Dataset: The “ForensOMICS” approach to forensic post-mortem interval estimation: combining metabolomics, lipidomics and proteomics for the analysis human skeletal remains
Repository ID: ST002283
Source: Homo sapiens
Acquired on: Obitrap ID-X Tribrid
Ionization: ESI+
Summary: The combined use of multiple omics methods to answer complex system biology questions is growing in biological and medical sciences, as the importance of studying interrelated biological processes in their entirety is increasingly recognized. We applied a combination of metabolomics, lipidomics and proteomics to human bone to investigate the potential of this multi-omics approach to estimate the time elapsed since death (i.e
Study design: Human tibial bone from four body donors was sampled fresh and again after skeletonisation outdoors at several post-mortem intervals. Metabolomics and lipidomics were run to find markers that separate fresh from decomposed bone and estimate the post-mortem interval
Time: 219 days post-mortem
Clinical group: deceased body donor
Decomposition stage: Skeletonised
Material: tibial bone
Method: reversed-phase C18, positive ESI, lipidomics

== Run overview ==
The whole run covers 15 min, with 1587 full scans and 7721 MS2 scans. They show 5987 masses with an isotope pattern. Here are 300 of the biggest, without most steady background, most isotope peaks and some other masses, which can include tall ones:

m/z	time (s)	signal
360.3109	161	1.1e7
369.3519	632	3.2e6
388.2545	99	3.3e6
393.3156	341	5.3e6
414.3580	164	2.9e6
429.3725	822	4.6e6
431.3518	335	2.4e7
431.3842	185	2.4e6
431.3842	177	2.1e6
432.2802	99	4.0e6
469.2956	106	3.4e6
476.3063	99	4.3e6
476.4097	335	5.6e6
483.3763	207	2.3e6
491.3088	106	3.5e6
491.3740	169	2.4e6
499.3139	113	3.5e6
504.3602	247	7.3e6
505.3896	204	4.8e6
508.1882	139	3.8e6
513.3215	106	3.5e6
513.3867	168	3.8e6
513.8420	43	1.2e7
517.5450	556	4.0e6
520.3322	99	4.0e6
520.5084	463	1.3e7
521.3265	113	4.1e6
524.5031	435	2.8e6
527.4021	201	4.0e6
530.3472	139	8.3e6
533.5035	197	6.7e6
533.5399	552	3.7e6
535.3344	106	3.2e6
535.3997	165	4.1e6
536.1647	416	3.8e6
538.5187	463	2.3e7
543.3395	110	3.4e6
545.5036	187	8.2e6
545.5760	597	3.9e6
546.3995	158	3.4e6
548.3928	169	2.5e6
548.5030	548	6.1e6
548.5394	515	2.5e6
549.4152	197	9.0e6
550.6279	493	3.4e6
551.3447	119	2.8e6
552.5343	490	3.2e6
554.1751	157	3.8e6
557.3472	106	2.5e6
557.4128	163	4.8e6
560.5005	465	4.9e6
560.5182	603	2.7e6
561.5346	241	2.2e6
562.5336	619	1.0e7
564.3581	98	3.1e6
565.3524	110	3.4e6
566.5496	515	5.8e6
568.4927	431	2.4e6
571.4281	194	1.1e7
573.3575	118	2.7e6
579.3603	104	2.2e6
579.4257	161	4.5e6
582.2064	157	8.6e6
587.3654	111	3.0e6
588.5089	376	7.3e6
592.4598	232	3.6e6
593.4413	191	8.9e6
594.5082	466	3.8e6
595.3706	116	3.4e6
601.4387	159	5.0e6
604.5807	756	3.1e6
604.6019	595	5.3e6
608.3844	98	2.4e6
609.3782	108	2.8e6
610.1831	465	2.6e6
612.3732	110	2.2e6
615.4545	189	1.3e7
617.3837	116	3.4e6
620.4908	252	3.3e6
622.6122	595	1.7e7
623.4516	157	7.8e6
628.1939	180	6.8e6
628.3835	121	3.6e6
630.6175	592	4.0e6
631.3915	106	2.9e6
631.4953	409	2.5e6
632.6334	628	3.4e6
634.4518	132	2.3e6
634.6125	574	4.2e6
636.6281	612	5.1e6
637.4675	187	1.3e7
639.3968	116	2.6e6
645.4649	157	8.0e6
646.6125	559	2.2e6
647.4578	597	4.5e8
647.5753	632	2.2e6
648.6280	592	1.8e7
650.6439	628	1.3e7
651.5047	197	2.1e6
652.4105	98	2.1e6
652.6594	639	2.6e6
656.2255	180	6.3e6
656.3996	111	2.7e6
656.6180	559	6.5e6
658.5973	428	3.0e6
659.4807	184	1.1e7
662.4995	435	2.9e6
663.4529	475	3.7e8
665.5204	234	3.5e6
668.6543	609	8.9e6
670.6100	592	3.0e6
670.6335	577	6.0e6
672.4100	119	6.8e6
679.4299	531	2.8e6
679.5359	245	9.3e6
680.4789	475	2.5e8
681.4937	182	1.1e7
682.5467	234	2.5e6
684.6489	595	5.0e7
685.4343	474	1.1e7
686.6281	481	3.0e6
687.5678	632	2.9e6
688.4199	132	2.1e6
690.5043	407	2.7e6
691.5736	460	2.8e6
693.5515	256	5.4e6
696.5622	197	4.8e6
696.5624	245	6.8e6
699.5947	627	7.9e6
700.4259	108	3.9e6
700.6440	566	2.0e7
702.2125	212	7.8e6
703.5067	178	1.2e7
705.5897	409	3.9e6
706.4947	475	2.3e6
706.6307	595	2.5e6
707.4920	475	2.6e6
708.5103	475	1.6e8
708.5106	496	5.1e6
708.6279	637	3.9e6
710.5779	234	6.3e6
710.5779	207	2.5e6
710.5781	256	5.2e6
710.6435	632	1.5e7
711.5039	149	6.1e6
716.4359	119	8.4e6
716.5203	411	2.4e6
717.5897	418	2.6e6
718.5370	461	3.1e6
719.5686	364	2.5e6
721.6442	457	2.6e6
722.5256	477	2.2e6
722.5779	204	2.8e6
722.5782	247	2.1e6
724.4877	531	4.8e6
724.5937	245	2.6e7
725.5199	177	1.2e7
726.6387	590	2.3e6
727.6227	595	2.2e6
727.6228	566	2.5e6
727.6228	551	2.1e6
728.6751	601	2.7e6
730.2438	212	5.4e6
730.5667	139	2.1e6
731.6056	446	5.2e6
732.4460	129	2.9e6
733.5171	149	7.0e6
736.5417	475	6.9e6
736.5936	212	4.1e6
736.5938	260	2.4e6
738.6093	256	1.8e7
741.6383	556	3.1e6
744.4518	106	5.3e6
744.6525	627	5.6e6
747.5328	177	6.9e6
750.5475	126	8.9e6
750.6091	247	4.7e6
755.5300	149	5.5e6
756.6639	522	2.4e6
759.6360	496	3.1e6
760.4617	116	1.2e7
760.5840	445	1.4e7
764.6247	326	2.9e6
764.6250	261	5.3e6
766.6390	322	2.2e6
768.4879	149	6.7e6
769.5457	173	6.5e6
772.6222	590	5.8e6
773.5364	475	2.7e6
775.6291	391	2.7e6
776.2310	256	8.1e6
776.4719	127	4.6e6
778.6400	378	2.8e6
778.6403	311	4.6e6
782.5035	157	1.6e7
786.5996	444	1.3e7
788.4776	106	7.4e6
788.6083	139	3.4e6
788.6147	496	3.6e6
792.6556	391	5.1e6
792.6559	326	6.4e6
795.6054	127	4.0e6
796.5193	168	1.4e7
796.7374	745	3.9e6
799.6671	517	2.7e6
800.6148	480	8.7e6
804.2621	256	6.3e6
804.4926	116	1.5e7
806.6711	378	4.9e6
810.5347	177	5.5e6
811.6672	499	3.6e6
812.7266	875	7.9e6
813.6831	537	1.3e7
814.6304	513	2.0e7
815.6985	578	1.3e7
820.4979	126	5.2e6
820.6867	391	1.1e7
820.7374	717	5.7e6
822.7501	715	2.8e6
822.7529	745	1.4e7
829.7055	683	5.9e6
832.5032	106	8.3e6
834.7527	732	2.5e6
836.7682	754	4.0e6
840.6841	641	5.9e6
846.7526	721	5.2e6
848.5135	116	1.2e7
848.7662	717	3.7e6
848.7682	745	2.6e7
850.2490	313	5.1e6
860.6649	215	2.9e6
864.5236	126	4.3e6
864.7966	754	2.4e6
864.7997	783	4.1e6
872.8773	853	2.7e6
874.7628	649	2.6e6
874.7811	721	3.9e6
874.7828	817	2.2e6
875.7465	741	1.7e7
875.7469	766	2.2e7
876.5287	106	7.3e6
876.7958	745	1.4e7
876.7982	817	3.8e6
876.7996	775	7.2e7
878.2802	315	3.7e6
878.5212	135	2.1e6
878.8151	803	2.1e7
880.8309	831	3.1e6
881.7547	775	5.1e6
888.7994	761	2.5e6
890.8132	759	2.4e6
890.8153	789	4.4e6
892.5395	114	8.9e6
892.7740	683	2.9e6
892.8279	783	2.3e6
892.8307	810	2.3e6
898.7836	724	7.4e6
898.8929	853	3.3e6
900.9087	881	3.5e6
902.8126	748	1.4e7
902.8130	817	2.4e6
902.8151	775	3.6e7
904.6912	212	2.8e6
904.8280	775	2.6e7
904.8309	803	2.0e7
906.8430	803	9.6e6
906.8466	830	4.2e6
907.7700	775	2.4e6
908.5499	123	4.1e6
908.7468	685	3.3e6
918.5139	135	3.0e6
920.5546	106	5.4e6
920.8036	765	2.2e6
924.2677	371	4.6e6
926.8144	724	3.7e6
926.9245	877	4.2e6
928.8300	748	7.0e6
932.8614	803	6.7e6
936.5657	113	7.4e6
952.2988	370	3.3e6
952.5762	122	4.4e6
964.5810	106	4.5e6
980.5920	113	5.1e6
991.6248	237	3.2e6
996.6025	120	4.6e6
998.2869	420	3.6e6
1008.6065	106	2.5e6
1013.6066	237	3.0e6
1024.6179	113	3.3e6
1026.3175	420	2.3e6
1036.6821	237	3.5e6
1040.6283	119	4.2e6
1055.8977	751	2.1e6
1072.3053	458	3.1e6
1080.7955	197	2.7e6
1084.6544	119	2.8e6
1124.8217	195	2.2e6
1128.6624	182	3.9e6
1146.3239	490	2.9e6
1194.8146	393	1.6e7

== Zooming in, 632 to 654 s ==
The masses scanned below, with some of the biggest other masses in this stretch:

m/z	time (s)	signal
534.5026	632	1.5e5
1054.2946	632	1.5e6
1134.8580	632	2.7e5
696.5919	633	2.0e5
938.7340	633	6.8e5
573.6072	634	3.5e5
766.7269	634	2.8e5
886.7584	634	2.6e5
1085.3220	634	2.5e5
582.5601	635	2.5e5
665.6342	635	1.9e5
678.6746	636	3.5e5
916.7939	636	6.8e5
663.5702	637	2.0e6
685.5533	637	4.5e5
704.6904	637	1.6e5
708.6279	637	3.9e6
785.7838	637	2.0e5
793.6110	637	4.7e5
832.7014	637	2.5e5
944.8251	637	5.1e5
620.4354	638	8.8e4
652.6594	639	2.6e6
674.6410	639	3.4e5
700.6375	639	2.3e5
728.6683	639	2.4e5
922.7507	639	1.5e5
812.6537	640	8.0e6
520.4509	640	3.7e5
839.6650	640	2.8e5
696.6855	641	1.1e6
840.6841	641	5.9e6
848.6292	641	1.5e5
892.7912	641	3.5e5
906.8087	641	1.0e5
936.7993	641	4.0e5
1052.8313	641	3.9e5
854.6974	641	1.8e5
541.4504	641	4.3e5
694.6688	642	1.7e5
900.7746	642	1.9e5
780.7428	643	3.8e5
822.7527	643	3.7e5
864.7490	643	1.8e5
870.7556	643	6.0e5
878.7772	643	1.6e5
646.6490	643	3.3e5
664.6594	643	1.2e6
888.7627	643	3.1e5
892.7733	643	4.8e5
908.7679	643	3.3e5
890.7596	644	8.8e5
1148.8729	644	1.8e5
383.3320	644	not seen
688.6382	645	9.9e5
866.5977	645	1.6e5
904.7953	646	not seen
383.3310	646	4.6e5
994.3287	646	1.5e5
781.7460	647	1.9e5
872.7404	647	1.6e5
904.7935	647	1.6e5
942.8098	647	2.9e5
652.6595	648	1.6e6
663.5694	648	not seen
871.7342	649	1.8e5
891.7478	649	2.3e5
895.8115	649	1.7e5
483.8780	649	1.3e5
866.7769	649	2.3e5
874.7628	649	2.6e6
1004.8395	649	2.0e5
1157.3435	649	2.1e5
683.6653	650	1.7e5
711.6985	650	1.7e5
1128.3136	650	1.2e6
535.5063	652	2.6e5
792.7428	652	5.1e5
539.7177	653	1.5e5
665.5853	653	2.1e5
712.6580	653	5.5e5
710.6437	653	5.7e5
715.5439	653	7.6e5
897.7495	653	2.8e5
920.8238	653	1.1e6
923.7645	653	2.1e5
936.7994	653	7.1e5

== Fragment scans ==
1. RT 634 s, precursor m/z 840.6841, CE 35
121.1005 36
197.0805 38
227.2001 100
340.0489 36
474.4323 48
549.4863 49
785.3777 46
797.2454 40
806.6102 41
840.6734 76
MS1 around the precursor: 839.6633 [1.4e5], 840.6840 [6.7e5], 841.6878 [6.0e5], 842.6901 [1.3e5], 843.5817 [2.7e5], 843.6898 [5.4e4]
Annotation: Low-mass fragments fit 121.1005 C9H13+.

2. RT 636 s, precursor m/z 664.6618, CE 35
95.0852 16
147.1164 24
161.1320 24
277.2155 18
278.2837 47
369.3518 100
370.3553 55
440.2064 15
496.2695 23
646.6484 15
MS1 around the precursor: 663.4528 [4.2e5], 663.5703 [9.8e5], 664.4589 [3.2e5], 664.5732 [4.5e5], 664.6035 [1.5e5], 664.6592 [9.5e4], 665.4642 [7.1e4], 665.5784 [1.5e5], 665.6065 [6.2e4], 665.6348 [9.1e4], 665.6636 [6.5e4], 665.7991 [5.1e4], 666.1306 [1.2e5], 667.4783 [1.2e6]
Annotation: Ion formula C43H86NO3+; adduct and structure open. Much of the strong signal is not assigned to this ion. The spectrum may be mixed.

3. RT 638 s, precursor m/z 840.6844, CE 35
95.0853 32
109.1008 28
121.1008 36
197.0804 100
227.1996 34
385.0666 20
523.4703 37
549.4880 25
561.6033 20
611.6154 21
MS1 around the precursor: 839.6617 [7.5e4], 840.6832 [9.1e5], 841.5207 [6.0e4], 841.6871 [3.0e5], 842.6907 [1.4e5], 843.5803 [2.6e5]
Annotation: Low-mass fragments fit 121.1008 C9H13+, 109.1008 C8H13+, 95.0853 C7H11+.

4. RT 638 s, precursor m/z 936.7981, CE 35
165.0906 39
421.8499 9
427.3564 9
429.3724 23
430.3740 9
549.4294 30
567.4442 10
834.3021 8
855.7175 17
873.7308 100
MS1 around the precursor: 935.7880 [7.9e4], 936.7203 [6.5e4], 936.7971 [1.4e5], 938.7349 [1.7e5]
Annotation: Tentative composition C60H106NO6+.
Assigned peaks:
- 165.0906: C10H13O2+
- 427.3564: C29H47O2+
- 429.3724: C29H49O2+
- 549.4294: C37H57O3+
- 855.7175: C58H95O4+
- 873.7308: C58H97O5+

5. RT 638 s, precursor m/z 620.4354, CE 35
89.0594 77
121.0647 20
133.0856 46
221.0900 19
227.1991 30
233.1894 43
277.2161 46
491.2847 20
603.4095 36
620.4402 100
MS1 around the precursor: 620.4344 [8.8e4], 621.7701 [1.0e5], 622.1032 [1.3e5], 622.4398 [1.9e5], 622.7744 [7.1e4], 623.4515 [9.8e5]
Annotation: Losses from the precursor: NH3 to 603.4095. Low-mass fragments fit 121.0647 C8H9O+, 89.0594 C4H9O2+.

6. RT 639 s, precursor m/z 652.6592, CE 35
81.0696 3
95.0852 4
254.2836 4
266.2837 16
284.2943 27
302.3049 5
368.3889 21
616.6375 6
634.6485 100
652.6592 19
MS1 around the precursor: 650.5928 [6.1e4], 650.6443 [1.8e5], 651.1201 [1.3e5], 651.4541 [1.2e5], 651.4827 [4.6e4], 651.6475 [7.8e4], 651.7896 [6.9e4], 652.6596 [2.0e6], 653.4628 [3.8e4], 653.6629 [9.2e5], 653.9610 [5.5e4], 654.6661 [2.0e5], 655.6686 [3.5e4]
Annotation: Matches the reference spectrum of Cer 42:0;O2: C42H85NO3, ion [M+H]+. Belongs to ceramide.
Assigned peaks:
- 95.0852: C7H11+
- 254.2836: C17H36N+
- 266.2837: C18H36N+
- 284.2943: C18H38NO+
- 302.3049: C18H40NO2+
- 368.3889: C24H50NO+
- 616.6375: C42H82NO+
- 634.6485: C42H84NO2+
- 652.6592: C42H86NO3+ (precursor)

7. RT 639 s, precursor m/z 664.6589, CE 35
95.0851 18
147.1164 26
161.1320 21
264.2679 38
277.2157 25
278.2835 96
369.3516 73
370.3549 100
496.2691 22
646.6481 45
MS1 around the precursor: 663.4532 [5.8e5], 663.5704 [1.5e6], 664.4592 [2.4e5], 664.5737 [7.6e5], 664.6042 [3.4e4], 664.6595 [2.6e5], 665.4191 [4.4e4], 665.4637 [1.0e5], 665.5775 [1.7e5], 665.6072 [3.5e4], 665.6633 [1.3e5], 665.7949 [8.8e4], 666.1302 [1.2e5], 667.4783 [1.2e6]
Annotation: Ion formula C43H86NO3+; adduct and structure open. The spectrum may be mixed.
Assigned peaks:
- 95.0851: C7H11+
- 147.1164: C11H15+
- 161.1320: C12H17+
- 264.2679: C18H34N+
- 277.2157: C18H29O2+
- 278.2835: C19H36N+
- 646.6481: C43H84NO2+

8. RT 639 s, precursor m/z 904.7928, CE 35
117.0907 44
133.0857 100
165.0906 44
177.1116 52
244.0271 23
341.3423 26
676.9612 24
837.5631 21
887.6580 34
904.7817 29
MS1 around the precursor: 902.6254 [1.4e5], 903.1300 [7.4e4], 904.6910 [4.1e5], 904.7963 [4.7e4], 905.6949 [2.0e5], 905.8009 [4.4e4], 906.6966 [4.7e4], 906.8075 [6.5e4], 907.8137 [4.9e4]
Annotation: Tentative composition C56H106NO7+. The spectrum may be mixed.
Assigned peaks:
- 117.0907: C6H13O2+
- 165.0906: C10H13O2+

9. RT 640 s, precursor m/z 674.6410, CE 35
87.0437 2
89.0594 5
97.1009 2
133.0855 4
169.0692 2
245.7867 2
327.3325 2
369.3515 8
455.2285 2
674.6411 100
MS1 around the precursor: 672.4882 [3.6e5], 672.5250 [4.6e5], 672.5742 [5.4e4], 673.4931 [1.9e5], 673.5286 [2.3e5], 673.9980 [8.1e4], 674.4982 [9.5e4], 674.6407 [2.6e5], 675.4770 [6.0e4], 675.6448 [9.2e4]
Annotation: Comes out with scan 6, and together they fit one molecule, C42H85NO3, as [M+H]+ there and [M+Na]+ here. [M+Na]+ of Cer 42:0;O2, C42H85NO3. This ion alone may not settle the call.
Assigned peaks:
- 87.0437: C4H7O2+
- 97.1009: C7H13+
- 369.3515: C27H45+
- 674.6411: C42H85NNaO3+ (precursor)

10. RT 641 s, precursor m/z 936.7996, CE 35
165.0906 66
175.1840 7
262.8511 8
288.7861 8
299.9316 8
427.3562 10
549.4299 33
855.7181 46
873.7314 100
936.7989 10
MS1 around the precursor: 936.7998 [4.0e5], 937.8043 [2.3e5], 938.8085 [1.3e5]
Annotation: Tentative composition C60H106NO6+.
Assigned peaks:
- 165.0906: C10H13O2+
- 427.3562: C29H47O2+
- 549.4299: C37H57O3+
- 855.7181: C58H95O4+
- 873.7314: C58H97O5+
- 936.7989: C60H106NO6+ (precursor)

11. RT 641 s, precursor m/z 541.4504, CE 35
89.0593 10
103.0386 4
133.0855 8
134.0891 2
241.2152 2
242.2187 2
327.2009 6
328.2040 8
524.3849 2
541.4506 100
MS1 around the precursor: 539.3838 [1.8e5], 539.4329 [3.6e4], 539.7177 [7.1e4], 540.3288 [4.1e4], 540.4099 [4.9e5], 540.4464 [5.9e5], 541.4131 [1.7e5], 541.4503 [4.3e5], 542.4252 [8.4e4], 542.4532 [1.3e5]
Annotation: Likely formula C28H58O8 ([M+NH4]+, ion C28H62NO8+). What was isolated is the M+1 isotope of that ion.

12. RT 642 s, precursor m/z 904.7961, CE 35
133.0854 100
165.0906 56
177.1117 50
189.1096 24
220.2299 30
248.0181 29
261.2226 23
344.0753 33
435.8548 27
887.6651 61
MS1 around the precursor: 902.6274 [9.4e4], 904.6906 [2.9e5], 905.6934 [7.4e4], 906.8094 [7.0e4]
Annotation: Tentative composition C56H106NO7+. This scan alone may not settle the call.

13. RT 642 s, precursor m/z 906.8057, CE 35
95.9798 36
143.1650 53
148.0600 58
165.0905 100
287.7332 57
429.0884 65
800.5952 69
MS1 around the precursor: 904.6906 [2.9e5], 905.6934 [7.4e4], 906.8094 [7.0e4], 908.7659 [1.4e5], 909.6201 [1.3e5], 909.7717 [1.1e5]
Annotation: Tentative composition C56H106NO7+. What was isolated is the M+2 isotope of that ion.

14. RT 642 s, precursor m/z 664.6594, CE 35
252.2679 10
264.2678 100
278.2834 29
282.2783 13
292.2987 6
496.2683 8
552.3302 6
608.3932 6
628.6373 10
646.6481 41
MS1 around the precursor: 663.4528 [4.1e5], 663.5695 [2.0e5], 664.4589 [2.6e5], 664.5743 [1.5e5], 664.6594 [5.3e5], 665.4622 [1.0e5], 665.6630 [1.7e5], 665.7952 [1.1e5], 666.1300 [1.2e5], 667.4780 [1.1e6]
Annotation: Lipid: Cer 18:1;O2/25:0 (C43H85NO3, [M+H]+).
Assigned peaks:
- 252.2679: C17H34N+
- 264.2678: C18H34N+
- 278.2834: C19H36N+
- 282.2783: C18H36NO+
- 292.2987: C20H38N+
- 628.6373: C43H82NO+
- 646.6481: C43H84NO2+

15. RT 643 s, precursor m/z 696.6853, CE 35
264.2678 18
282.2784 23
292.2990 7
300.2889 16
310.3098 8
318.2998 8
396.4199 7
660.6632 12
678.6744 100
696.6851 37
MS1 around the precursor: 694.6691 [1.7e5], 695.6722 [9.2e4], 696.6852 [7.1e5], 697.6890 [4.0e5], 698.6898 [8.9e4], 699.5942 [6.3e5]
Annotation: Tentatively the lipid Cer 44:0;O3 (C44H89NO4, [M+H]+).
Assigned peaks:
- 264.2678: C18H34N+
- 282.2784: C18H36NO+
- 292.2990: C20H38N+
- 300.2889: C18H38NO2+
- 310.3098: C20H40NO+
- 318.2998: C18H40NO3+
- 396.4199: C26H54NO+
- 660.6632: C44H86NO2+
- 678.6744: C44H88NO3+
- 696.6851: C44H90NO4+ (precursor)

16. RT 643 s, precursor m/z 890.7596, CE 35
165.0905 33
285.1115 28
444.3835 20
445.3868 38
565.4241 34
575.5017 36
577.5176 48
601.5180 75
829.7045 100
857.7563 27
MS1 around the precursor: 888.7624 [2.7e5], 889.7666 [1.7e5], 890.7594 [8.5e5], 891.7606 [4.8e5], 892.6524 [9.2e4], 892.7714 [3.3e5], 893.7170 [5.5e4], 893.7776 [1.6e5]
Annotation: Unknown.

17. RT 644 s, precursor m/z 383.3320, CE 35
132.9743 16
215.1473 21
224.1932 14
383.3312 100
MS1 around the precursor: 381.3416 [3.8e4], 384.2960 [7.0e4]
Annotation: Ion formula C27H43O+; adduct and structure open. This scan alone may not settle the call.

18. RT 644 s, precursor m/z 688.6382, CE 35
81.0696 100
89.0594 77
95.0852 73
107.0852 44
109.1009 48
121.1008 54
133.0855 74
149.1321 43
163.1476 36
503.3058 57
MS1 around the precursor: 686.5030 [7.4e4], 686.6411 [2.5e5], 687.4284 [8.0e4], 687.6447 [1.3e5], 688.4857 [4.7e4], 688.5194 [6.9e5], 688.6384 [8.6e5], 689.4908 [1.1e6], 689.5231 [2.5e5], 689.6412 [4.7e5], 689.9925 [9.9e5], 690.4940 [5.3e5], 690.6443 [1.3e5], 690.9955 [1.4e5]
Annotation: Low-mass fragments fit 163.1476 C12H19+, 149.1321 C11H17+, 121.1008 C9H13+, 109.1009 C8H13+, 107.0852 C8H11+, 95.0852 C7H11+, 89.0594 C4H9O2+, 81.0696 C6H9+.

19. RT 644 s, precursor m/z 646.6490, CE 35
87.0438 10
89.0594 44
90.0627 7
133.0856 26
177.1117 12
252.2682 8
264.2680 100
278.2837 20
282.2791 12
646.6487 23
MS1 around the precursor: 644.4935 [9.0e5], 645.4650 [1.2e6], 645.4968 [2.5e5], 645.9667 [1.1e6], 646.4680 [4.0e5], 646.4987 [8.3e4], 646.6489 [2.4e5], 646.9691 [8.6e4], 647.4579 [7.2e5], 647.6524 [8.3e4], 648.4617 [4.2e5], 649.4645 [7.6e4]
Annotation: Comes out with scan 14, and the two masses fit one molecule, C43H85NO3, as [M+H]+ there and [M+H-H2O]+ here. So this ion is probably C43H84NO2+.
Assigned peaks:
- 87.0438: C4H7O2+
- 252.2682: C17H34N+
- 264.2680: C18H34N+
- 278.2837: C19H36N+
- 282.2791: C18H36NO+
- 646.6487: C43H84NO2+ (precursor)

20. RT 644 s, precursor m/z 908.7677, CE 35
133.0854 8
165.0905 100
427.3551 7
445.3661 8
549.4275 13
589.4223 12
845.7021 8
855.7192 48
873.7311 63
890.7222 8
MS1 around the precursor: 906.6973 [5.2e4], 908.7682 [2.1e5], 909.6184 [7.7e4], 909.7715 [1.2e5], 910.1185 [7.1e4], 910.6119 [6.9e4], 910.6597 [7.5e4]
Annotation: Likely formula C58H98O6 ([M+NH4]+, ion C58H102NO6+).
Assigned peaks:
- 165.0905: C10H13O2+
- 427.3551: C29H47O2+
- 445.3661: C29H49O3+
- 549.4275: C37H57O3+
- 845.7021: C56H93O5+
- 855.7192: C58H95O4+
- 873.7311: C58H97O5+

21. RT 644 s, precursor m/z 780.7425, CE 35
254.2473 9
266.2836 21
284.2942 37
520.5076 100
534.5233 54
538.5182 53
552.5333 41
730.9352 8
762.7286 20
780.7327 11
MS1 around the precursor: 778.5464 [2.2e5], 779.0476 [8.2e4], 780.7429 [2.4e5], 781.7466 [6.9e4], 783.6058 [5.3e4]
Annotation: Tentatively CCCCCCCCCCCCCCCC(O)C(CO)NC(=O)CC(CCCCCCCCCCCCC)OC(=O)CCCCCCCCCCCCCC or a related isomer (C49H97NO5, [M+H]+). Class: Fatty Acyls.
Assigned peaks:
- 254.2473: C16H32NO+
- 266.2836: C18H36N+
- 284.2942: C18H38NO+
- 520.5076: C34H66NO2+
- 534.5233: C35H68NO2+
- 538.5182: C34H68NO3+
- 552.5333: C35H70NO3+
- 762.7286: C49H96NO4+
- 780.7327: C49H98NO5+ (precursor)

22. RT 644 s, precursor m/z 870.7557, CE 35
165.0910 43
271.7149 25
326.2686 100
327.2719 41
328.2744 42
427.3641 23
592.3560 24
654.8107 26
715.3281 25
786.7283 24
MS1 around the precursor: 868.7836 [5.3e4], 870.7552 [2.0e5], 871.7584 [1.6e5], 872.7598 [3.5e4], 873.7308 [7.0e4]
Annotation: Low-mass fragments fit 165.0910 C10H13O2+.

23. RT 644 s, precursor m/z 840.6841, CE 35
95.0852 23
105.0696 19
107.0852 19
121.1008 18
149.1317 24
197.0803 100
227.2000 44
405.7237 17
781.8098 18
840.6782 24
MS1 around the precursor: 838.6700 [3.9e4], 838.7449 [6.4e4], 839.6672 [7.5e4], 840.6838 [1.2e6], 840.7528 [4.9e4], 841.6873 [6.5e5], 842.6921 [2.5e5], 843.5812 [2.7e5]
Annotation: Low-mass fragments fit 149.1317 C11H17+, 121.1008 C9H13+, 107.0852 C8H11+, 105.0696 C8H9+, 95.0852 C7H11+.

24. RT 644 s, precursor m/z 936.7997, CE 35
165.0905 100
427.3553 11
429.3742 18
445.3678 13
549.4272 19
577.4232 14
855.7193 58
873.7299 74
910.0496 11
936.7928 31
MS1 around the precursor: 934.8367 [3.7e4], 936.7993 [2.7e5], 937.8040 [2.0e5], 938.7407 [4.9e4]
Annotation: Tentative composition C60H106NO6+.
Assigned peaks:
- 165.0905: C10H13O2+
- 427.3553: C29H47O2+
- 445.3678: C29H49O3+
- 549.4272: C37H57O3+
- 855.7193: C58H95O4+
- 873.7299: C58H97O5+
- 936.7928: C60H106NO6+ (precursor)

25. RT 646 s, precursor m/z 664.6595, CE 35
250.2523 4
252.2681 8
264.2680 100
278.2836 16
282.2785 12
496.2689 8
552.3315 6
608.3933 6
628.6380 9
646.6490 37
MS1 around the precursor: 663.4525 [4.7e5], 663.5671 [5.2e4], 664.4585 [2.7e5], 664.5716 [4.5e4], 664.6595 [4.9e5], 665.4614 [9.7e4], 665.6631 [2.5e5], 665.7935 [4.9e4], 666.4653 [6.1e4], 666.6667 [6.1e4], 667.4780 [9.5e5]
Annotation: Lipid: Cer 18:1;O2/25:0 (C43H85NO3, [M+H]+).
Assigned peaks:
- 250.2523: C17H32N+
- 252.2681: C17H34N+
- 264.2680: C18H34N+
- 278.2836: C19H36N+
- 282.2785: C18H36NO+
- 628.6380: C43H82NO+
- 646.6490: C43H84NO2+

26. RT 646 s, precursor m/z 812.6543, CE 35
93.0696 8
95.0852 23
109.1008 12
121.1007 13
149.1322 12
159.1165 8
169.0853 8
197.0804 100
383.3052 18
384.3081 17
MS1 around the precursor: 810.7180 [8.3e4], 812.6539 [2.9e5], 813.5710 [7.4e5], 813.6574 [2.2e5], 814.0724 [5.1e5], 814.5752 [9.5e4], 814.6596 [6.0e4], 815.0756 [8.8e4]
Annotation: Low-mass fragments fit 159.1165 C12H15+, 149.1322 C11H17+, 121.1007 C9H13+, 109.1008 C8H13+, 95.0852 C7H11+, 93.0696 C7H9+.

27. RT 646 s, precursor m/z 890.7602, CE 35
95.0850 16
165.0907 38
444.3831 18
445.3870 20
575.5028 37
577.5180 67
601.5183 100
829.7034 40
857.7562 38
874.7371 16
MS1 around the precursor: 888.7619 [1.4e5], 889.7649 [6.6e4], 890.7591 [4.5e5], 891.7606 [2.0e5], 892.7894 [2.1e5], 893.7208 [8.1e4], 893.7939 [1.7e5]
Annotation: Low-mass fragments fit 95.0850 C7H11+.

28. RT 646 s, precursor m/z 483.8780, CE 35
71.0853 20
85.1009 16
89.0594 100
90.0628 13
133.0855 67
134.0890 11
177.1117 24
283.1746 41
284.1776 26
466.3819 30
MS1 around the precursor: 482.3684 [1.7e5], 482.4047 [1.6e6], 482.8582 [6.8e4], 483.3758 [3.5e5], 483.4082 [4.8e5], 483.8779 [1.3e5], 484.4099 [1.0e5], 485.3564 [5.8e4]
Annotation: Low-mass fragments fit 89.0594 C4H9O2+, 85.1009 C6H13+, 71.0853 C5H11+. The spectrum may be mixed.

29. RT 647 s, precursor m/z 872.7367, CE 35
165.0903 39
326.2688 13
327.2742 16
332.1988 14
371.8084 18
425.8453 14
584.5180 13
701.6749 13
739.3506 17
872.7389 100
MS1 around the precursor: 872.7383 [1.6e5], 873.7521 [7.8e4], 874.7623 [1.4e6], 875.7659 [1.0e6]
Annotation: Tentative composition C55H99O7+. What was isolated is the M+1 isotope of that ion.

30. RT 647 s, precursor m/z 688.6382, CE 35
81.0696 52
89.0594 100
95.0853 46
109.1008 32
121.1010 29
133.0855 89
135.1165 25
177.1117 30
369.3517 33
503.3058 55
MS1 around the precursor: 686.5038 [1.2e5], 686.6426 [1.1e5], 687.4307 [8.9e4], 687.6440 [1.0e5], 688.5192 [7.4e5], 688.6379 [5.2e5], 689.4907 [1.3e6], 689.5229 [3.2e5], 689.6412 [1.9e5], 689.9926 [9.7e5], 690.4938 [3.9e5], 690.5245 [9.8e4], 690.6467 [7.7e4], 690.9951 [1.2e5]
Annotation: Low-mass fragments fit 135.1165 C10H15+, 121.1010 C9H13+, 109.1008 C8H13+, 95.0853 C7H11+, 89.0594 C4H9O2+, 81.0696 C6H9+. The spectrum may be mixed.

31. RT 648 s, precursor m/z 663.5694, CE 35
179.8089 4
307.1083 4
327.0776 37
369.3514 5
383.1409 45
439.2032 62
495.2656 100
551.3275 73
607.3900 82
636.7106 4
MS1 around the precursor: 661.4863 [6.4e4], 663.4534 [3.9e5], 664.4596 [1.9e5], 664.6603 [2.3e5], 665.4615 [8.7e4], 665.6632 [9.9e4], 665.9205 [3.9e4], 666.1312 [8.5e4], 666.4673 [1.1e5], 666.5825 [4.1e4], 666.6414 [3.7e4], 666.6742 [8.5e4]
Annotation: Ion formula C45H75O3+; adduct and structure open. This scan alone may not settle the call. Much of the strong signal is not assigned to this ion.

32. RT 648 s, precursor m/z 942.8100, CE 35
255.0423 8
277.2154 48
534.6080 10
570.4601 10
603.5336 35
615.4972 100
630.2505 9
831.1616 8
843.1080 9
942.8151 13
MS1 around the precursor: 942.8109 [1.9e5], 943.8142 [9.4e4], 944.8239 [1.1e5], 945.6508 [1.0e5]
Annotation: Tentative composition C59H108NO7+.
Assigned peaks:
- 277.2154: C18H29O2+
- 603.5336: C39H71O4+
- 615.4972: C39H67O5+
- 942.8151: C59H108NO7+ (precursor)

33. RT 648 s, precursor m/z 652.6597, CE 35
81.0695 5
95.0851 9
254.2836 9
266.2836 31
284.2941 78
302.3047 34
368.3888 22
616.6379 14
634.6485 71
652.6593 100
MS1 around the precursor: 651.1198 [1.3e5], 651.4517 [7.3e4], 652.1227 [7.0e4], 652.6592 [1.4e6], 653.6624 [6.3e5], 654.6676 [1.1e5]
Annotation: C42H85NO3, seen as [M+H]+: Cer 42:0;O2. Only the total of carbons and double bonds is known.
Assigned peaks:
- 95.0851: C7H11+
- 254.2836: C17H36N+
- 266.2836: C18H36N+
- 284.2941: C18H38NO+
- 302.3047: C18H40NO2+
- 368.3888: C24H50NO+
- 616.6379: C42H82NO+
- 634.6485: C42H84NO2+
- 652.6593: C42H86NO3+ (precursor)

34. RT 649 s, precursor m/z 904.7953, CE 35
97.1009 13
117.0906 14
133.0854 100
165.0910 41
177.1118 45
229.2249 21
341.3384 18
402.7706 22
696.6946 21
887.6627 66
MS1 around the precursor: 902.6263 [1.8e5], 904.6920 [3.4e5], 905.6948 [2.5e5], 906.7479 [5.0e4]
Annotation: Tentative composition C56H106NO7+.
Assigned peaks:
- 97.1009: C7H13+
- 117.0906: C6H13O2+
- 165.0910: C10H13O2+

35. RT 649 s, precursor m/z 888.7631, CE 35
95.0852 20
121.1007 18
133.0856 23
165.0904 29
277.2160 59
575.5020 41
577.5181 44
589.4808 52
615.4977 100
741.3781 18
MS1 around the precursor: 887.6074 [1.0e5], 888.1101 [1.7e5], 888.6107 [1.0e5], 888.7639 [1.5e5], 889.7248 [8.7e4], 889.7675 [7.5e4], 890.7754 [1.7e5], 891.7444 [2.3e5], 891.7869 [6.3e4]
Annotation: Tentative composition C55H102NO7+.
Assigned peaks:
- 95.0852: C7H11+
- 121.1007: C9H13+
- 165.0904: C10H13O2+
- 277.2160: C18H29O2+
- 575.5020: C37H67O4+
- 577.5181: C37H69O4+
- 589.4808: C37H65O5+
- 615.4977: C39H67O5+

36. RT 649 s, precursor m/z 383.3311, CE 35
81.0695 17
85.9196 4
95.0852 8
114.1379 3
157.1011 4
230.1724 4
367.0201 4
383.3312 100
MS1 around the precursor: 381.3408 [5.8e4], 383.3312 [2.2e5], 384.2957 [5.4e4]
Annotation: Likely formula C27H42O ([M+H]+, ion C27H43O+). Class: Steroids and steroid derivatives.
Possible structures for C27H42O [M+H]+ (probability):
- 3,5-cholestadien-7-one, CC(C)CCCC(C)C1CCC2C3C(=O)C=C4C=CCCC4(C)C3CCC12C (0.16)
- CC(C)CCCC(C)C1CCC2C3=CC(=O)C45CC4CCC5(C)C3CCC21C (0.08)
- CC(C)CCCC(C)C1CCC2C3=CC=C4CC(=O)CCC4(C)C3CCC21C (0.07)
- CC(C)CCCC(C)C1CCC2C3=CC(=O)C4CC=CCC4(C)C3CCC21C (0.05)
- CC(C)CCCC(C)C1CCC2C3C(C=O)=C4C=CCCC4(C)C3CCC12C (0.04)
- not listed (0.60)
Assigned peaks:
- 81.0695: C6H9+
- 95.0852: C7H11+
- 157.1011: C12H13+
- 383.3312: C27H43O+ (precursor)

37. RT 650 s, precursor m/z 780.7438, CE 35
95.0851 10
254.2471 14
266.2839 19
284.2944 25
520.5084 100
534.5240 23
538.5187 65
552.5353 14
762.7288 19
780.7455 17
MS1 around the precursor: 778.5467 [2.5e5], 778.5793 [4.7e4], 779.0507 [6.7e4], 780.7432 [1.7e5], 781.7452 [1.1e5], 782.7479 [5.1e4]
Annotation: Tentatively CCCCCCCCCCCCCCCC(O)C(CO)NC(=O)CC(CCCCCCCCCCCCC)OC(=O)CCCCCCCCCCCCCC or a related isomer (C49H97NO5, [M+H]+).
Assigned peaks:
- 95.0851: C7H11+
- 254.2471: C16H32NO+
- 266.2839: C18H36N+
- 284.2944: C18H38NO+
- 520.5084: C34H66NO2+
- 534.5240: C35H68NO2+
- 538.5187: C34H68NO3+
- 552.5353: C35H70NO3+
- 762.7288: C49H96NO4+
- 780.7455: C49H98NO5+ (precursor)

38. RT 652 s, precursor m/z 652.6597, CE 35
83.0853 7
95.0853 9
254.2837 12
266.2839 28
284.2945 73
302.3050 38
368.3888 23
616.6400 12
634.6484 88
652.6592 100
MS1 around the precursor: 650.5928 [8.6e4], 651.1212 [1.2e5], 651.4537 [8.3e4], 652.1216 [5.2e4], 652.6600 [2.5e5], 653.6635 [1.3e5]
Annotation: Cer 42:0;O2, C42H85NO3, [M+H]+ (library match). Belongs to ceramide.
Assigned peaks:
- 95.0853: C7H11+
- 254.2837: C17H36N+
- 266.2839: C18H36N+
- 284.2945: C18H38NO+
- 302.3050: C18H40NO2+
- 368.3888: C24H50NO+
- 634.6484: C42H84NO2+
- 652.6592: C42H86NO3+ (precursor)

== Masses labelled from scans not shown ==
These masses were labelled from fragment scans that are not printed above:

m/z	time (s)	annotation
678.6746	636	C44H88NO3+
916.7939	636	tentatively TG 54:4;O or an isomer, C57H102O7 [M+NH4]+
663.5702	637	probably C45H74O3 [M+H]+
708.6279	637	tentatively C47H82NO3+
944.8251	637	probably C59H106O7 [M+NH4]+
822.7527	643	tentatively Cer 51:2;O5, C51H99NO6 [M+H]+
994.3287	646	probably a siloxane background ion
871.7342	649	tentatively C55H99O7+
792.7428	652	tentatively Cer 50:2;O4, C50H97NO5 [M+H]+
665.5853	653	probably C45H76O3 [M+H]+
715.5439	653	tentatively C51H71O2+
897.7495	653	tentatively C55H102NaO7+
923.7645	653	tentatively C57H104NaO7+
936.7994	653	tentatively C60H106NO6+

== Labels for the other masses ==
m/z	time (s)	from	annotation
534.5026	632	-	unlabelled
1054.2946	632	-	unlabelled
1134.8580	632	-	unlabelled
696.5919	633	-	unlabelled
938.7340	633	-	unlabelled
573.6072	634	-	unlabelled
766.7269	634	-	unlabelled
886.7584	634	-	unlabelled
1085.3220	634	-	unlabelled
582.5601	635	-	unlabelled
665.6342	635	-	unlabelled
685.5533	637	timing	probably [M+Na]+ of the molecule that gives 663.5702 (C45H74O3)
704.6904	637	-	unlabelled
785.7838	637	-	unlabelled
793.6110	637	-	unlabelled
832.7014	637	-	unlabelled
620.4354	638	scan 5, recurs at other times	unlabelled (perhaps background, or a peak's tail)
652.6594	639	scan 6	putatively Cer 42:0;O2, C42H85NO3 [M+H]+
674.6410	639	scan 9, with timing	probably [M+Na]+ of the molecule that gives 652.6594 (putatively Cer 42:0;O2)
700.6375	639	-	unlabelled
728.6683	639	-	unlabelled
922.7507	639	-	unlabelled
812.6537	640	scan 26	unlabelled
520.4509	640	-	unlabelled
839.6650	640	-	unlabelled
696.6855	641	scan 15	tentatively Cer 44:0;O3, C44H89NO4 [M+H]+
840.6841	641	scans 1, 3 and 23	unlabelled
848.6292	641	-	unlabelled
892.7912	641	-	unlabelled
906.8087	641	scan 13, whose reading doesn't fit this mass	unlabelled
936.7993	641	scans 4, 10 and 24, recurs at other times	tentatively C60H106NO6+ (perhaps background, or a peak's tail)
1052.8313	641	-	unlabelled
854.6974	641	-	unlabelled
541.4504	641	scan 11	perhaps an isotope peak of C28H62NO8+
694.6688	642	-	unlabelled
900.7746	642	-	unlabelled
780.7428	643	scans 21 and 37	tentatively CCCCCCCCCCCCCCCC(O)C(CO)NC(=O)CC(CCCCCCCCCCCCC)OC(=O)CCCCCCCCCCCCCC or an isomer, C49H97NO5 [M+H]+
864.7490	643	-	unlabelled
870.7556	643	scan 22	unlabelled
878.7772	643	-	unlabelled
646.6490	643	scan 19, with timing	probably [M+H-H2O]+ of the molecule that gives 664.6594 (Cer 18:1;O2/25:0)
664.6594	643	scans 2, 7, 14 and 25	Cer 18:1;O2/25:0, C43H85NO3 [M+H]+
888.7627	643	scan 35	tentatively C55H102NO7+
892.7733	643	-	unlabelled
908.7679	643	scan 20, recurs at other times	probably C58H98O6 [M+NH4]+ (perhaps background, or a peak's tail)
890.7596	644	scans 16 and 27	unlabelled
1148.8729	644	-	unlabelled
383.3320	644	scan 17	probably C27H43O+ (not in the survey scan, so doubtful)
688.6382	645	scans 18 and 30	unlabelled
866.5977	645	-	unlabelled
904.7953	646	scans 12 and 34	tentatively C56H106NO7+ (not in the survey scan, so doubtful)
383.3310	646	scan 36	probably C27H42O [M+H]+
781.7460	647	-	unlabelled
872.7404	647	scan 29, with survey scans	probably an isotope peak of 871.7342
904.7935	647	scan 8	tentatively C56H106NO7+ (the spectrum may be mixed)
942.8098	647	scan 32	tentatively C59H108NO7+
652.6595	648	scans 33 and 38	putatively Cer 42:0;O2, C42H85NO3 [M+H]+
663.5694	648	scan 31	probably C45H75O3+ (the spectrum may be mixed) (not in the survey scan, so doubtful)
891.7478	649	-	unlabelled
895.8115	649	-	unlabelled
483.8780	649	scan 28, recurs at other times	unlabelled (perhaps background, or a peak's tail)
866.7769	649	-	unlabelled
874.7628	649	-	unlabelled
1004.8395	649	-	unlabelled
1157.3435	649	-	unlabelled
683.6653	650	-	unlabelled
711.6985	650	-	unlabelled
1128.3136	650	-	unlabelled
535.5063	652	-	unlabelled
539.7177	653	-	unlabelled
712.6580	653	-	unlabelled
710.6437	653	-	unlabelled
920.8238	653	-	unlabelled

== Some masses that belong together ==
- At 637 s, 2 masses probably come from one molecule, C45H74O3: 663.5702 [M+H]+ and 685.5533 [M+Na]+.
- At 639 s, 2 masses probably come from one molecule, putatively Cer 42:0;O2 (C42H85NO3): 652.6594 [M+H]+ and 674.6410 [M+Na]+.
- At 643 s, 2 masses probably come from one molecule, Cer 18:1;O2/25:0 (C43H85NO3): 664.6594 [M+H]+ and 646.6490 [M+H-H2O]+.